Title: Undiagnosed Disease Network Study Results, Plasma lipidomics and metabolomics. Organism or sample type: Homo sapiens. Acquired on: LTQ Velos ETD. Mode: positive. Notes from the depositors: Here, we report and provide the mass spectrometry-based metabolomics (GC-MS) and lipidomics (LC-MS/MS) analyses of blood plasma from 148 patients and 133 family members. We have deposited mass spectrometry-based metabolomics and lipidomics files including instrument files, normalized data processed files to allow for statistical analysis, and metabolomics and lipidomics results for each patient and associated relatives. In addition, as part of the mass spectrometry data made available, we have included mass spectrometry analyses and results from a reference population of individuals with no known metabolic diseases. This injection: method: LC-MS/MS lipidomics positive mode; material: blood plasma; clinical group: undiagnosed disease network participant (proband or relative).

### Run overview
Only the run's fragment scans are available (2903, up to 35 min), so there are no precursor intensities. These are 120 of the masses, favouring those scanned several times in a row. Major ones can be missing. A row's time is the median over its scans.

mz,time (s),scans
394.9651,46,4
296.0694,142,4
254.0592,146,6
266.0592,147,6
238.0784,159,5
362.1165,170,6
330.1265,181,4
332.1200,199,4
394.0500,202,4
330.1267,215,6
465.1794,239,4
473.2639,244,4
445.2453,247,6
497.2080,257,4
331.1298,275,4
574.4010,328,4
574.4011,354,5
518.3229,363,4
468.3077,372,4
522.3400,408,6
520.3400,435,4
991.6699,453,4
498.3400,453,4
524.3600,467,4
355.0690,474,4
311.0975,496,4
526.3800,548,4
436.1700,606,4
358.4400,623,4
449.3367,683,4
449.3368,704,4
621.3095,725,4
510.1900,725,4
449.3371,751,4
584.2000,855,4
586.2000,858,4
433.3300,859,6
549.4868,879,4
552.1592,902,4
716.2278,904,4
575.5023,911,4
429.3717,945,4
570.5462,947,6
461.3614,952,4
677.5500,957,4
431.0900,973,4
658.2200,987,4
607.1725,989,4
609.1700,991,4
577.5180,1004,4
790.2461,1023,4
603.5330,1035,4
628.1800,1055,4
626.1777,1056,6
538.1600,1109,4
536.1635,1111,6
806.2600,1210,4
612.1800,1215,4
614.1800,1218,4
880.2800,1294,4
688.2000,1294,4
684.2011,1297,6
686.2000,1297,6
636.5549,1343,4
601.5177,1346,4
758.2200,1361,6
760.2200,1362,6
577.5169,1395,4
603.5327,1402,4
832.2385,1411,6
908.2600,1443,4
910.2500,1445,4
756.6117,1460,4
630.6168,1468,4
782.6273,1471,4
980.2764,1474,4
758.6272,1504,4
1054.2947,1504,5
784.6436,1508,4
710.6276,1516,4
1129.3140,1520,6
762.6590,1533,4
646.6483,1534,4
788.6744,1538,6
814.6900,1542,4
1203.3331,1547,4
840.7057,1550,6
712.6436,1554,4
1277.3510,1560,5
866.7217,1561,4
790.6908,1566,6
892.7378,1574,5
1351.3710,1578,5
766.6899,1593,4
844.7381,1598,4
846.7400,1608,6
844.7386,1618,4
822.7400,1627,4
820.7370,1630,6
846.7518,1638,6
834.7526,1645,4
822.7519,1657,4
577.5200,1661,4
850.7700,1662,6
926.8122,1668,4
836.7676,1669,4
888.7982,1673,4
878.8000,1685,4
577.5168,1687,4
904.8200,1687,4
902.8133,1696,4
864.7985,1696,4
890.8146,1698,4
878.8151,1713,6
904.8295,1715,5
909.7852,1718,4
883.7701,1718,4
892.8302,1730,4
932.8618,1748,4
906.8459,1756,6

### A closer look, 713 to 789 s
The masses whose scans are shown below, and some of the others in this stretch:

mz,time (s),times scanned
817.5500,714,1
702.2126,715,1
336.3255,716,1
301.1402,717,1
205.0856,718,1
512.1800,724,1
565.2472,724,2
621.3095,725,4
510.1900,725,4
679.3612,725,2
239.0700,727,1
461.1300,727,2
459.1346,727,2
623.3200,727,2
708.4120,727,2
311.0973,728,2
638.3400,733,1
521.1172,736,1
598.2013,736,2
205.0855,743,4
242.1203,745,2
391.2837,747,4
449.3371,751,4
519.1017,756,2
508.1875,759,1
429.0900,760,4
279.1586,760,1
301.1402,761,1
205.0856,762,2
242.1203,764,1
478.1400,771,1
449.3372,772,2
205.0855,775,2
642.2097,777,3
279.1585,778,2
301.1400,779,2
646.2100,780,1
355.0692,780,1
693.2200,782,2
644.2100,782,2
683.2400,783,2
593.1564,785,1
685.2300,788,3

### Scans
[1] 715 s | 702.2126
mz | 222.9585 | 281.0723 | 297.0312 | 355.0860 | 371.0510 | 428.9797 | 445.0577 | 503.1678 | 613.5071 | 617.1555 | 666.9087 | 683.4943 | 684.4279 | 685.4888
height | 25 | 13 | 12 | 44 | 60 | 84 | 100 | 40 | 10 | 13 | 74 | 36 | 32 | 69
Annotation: Reads as siloxane background ion. A better scan would help confirm this.

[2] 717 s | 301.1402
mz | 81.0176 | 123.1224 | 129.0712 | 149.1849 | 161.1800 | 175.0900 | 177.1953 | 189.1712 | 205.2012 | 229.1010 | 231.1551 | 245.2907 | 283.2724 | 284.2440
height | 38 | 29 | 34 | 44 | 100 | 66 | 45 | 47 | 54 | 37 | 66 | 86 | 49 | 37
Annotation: Ion formula probably C16H22NaO4+. Much of the strong signal is not assigned to this ion.

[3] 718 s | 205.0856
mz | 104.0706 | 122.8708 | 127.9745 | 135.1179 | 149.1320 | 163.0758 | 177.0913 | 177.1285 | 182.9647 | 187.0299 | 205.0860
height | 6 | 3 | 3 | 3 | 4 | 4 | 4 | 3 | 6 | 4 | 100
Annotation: Ion formula probably C12H13O3+. A better scan would help confirm this.

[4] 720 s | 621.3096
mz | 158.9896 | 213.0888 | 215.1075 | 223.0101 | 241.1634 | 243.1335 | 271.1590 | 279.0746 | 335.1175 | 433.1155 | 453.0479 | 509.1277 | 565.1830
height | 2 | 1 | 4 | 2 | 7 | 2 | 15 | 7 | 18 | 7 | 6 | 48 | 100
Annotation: Composition C33H51O7P2+; not identified further. A better scan would help confirm this. Much of the strong signal is not assigned to this ion.

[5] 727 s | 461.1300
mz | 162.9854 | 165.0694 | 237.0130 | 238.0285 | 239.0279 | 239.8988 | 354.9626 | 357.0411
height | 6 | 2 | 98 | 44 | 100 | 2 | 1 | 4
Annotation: Formula candidates: C20H21N4O9+, score 0.08.

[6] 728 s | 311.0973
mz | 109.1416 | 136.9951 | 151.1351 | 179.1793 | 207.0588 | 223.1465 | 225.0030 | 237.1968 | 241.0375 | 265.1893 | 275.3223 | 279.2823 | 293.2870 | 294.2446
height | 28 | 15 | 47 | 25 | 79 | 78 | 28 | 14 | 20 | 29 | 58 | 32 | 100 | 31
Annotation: Reads as siloxane background ion. A better scan would help confirm this.

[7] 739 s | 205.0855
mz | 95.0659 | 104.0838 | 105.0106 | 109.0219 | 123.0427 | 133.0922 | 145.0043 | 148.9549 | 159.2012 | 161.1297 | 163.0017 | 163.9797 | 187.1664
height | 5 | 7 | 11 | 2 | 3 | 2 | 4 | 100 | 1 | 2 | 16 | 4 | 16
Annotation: Composition C12H13O3+; not identified further. A better scan would help confirm this. Much of the strong signal is not assigned to this ion.

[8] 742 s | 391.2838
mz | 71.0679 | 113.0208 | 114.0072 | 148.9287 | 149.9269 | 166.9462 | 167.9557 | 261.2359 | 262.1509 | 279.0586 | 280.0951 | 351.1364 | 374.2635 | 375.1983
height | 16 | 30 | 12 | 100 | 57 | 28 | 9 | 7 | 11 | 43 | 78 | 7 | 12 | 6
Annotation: Ion formula probably C24H39O4+. A better scan would help confirm this. Much of the strong signal is not assigned to this ion.

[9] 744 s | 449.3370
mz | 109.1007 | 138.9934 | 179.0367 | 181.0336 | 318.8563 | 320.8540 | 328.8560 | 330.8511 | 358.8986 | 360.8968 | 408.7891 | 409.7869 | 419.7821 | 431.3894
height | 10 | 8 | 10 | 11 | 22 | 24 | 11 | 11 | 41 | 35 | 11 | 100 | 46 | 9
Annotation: Ion formula probably C26H45N2O4+. A better scan would help confirm this. Much of the strong signal is not assigned to this ion.

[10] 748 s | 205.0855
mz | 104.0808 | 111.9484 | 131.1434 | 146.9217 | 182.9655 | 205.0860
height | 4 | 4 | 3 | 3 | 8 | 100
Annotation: Ion formula probably C12H13O3+.

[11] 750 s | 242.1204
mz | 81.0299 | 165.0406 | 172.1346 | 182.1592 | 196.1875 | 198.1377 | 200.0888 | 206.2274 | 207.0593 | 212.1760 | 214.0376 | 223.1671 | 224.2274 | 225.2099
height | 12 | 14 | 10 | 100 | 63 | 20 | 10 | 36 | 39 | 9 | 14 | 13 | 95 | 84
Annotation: Ion formula probably C12H20NO2S+. A better scan would help confirm this. Much of the strong signal is not assigned to this ion.

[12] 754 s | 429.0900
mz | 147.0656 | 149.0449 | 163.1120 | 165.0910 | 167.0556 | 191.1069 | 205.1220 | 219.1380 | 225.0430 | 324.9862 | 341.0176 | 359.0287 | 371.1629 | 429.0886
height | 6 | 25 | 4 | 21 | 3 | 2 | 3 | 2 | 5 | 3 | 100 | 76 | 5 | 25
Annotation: Reads as siloxane background ion.

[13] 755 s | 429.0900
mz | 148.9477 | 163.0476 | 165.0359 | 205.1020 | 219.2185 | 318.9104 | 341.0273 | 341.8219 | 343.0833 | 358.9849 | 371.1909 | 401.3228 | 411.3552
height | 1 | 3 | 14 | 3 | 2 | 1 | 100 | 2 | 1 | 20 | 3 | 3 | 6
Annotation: Reads as siloxane background ion. A better scan would help confirm this.

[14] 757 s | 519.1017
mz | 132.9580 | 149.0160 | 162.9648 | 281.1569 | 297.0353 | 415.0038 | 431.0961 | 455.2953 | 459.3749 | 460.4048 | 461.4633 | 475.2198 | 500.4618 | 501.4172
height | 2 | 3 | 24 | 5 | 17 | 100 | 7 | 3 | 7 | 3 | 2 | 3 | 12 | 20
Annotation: Reads as siloxane background ion. A better scan would help confirm this.

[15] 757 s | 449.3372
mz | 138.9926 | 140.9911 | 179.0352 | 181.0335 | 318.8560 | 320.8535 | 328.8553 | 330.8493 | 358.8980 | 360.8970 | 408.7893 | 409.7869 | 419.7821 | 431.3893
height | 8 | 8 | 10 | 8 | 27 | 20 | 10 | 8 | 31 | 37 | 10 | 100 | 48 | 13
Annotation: Ion formula probably C26H45N2O4+. A better scan would help confirm this. Much of the strong signal is not assigned to this ion.

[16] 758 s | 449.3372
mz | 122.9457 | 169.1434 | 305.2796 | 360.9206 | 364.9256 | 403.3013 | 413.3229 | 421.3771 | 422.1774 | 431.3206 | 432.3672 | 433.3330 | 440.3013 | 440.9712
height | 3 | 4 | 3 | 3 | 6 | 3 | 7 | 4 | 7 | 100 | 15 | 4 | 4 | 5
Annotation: Ion formula probably C26H45N2O4+. A better scan would help confirm this.

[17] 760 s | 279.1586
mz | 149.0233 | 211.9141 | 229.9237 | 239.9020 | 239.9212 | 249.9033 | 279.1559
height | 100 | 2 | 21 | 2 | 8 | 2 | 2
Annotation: C16H23O4+; most likely C16H22O4 as [M+H]+. No structure assigned.
Assigned peaks: 149.0233: C8H5O3+ | 279.1559: precursor

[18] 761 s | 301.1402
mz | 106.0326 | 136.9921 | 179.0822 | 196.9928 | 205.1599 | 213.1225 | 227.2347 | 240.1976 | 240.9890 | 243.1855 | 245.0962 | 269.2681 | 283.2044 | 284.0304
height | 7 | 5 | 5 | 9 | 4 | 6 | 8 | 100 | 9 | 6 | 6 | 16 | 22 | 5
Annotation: Composition C16H22NaO4+; not identified further. This ion alone may not settle the call. Much of the strong signal is not assigned to this ion.

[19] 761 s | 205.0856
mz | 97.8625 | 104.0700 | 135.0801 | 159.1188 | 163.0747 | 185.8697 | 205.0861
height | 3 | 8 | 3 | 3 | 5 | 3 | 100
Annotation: Ion formula probably C12H13O3+. A better scan would help confirm this.

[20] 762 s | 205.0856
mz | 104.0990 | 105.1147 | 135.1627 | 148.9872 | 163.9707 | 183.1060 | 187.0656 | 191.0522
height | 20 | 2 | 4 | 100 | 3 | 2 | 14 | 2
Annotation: Ion formula probably C12H13O3+. A better scan would help confirm this. Much of the strong signal is not assigned to this ion.

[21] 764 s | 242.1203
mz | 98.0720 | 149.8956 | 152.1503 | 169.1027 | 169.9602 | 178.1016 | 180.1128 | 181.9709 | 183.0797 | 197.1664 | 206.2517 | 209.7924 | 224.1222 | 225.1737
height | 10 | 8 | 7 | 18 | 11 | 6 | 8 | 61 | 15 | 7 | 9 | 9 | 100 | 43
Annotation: Ion formula probably C12H20NO2S+. A better scan would help confirm this. Much of the strong signal is not assigned to this ion.

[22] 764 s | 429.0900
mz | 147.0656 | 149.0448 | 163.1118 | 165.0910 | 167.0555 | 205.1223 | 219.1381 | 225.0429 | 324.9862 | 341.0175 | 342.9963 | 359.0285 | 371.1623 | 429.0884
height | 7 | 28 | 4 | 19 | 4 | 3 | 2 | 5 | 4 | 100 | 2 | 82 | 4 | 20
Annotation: Reads as siloxane background ion.

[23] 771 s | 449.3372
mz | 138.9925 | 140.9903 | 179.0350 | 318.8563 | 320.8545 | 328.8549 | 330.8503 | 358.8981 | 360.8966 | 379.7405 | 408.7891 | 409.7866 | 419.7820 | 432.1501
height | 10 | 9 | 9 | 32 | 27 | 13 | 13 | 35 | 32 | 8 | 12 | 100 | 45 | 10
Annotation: Ion formula probably C26H45N2O4+. A better scan would help confirm this. Much of the strong signal is not assigned to this ion.

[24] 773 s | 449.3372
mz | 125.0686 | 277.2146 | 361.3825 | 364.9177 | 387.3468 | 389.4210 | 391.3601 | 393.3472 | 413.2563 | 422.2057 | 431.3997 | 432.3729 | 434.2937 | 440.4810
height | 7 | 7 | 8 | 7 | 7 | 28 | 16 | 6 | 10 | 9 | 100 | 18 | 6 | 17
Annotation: Ion formula probably C26H45N2O4+. A better scan would help confirm this. Much of the strong signal is not assigned to this ion.

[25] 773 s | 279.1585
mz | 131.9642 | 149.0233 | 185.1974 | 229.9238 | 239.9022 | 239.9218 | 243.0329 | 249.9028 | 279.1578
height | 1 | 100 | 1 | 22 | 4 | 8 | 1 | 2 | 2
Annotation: C16H23O4+; most likely C16H22O4 as [M+H]+. No structure assigned.
Assigned peaks: 149.0233: C8H5O3+ | 279.1578: precursor

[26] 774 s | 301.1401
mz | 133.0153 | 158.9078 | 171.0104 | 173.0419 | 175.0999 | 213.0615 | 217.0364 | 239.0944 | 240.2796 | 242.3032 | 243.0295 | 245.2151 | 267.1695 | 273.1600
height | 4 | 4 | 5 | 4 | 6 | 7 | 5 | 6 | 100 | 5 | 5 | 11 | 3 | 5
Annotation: Composition C16H22NaO4+; not identified further. This ion alone may not settle the call. Much of the strong signal is not assigned to this ion.

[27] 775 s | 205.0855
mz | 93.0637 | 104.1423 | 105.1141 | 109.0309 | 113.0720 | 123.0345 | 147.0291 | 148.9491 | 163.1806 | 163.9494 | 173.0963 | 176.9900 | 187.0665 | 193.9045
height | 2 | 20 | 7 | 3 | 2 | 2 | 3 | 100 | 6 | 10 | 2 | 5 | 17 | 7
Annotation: Ion formula probably C12H13O3+. A better scan would help confirm this. Much of the strong signal is not assigned to this ion.

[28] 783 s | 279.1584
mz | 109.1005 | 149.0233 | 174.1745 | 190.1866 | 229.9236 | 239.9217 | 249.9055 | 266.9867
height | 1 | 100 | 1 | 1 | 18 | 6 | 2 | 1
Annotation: C16H23O4+; most likely C16H22O4 as [M+H]+. No structure assigned. Likely class: Benzene and substituted derivatives.
Assigned peaks: 149.0233: C8H5O3+

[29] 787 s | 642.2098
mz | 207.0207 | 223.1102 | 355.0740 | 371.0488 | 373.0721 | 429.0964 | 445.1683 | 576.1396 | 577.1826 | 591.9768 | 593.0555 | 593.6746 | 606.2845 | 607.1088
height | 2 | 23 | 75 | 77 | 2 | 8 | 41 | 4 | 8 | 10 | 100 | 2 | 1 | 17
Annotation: Reads as siloxane background ion. A better scan would help confirm this.

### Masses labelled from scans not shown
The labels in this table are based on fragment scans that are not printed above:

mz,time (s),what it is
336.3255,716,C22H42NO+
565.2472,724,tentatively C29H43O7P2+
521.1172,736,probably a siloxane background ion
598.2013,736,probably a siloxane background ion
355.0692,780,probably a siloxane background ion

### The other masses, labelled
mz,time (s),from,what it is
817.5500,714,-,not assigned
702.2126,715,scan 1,probably a siloxane background ion
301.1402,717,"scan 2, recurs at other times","tentatively C16H22NaO4+ (the spectrum may be mixed) (perhaps background, or a peak's tail)"
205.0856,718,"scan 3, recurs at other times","tentatively C12H13O3+ (perhaps background, or a peak's tail)"
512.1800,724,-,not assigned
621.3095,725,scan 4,probably C33H51O7P2+ (the spectrum may be mixed)
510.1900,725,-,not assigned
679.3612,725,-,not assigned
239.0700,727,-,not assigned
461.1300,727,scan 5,not assigned
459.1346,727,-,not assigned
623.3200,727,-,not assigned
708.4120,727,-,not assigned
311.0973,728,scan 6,probably a siloxane background ion
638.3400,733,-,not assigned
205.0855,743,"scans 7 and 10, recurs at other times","probably C12H13O3+ (the spectrum may be mixed) (perhaps background, or a peak's tail)"
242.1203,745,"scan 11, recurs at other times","tentatively C12H20NO2S+ (the spectrum may be mixed) (perhaps background, or a peak's tail)"
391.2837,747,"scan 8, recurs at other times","tentatively C24H39O4+ (the spectrum may be mixed) (perhaps background, or a peak's tail)"
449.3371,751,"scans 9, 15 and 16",tentatively C26H45N2O4+ (the spectrum may be mixed)
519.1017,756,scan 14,probably a siloxane background ion
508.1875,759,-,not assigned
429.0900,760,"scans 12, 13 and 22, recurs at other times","probably a siloxane background ion (perhaps background, or a peak's tail)"
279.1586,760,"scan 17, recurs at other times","probably C16H22O4 [M+H]+ (perhaps background, or a peak's tail)"
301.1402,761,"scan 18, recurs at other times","probably C16H22NaO4+ (the spectrum may be mixed) (perhaps background, or a peak's tail)"
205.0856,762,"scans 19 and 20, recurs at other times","tentatively C12H13O3+ (perhaps background, or a peak's tail)"
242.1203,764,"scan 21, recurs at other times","tentatively C12H20NO2S+ (the spectrum may be mixed) (perhaps background, or a peak's tail)"
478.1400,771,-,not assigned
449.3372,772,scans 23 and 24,tentatively C26H45N2O4+ (the spectrum may be mixed)
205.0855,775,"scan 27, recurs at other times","tentatively C12H13O3+ (the spectrum may be mixed) (perhaps background, or a peak's tail)"
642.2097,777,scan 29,probably a siloxane background ion
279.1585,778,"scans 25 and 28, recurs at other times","probably C16H22O4 [M+H]+ (perhaps background, or a peak's tail)"
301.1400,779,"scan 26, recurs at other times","probably C16H22NaO4+ (the spectrum may be mixed) (perhaps background, or a peak's tail)"
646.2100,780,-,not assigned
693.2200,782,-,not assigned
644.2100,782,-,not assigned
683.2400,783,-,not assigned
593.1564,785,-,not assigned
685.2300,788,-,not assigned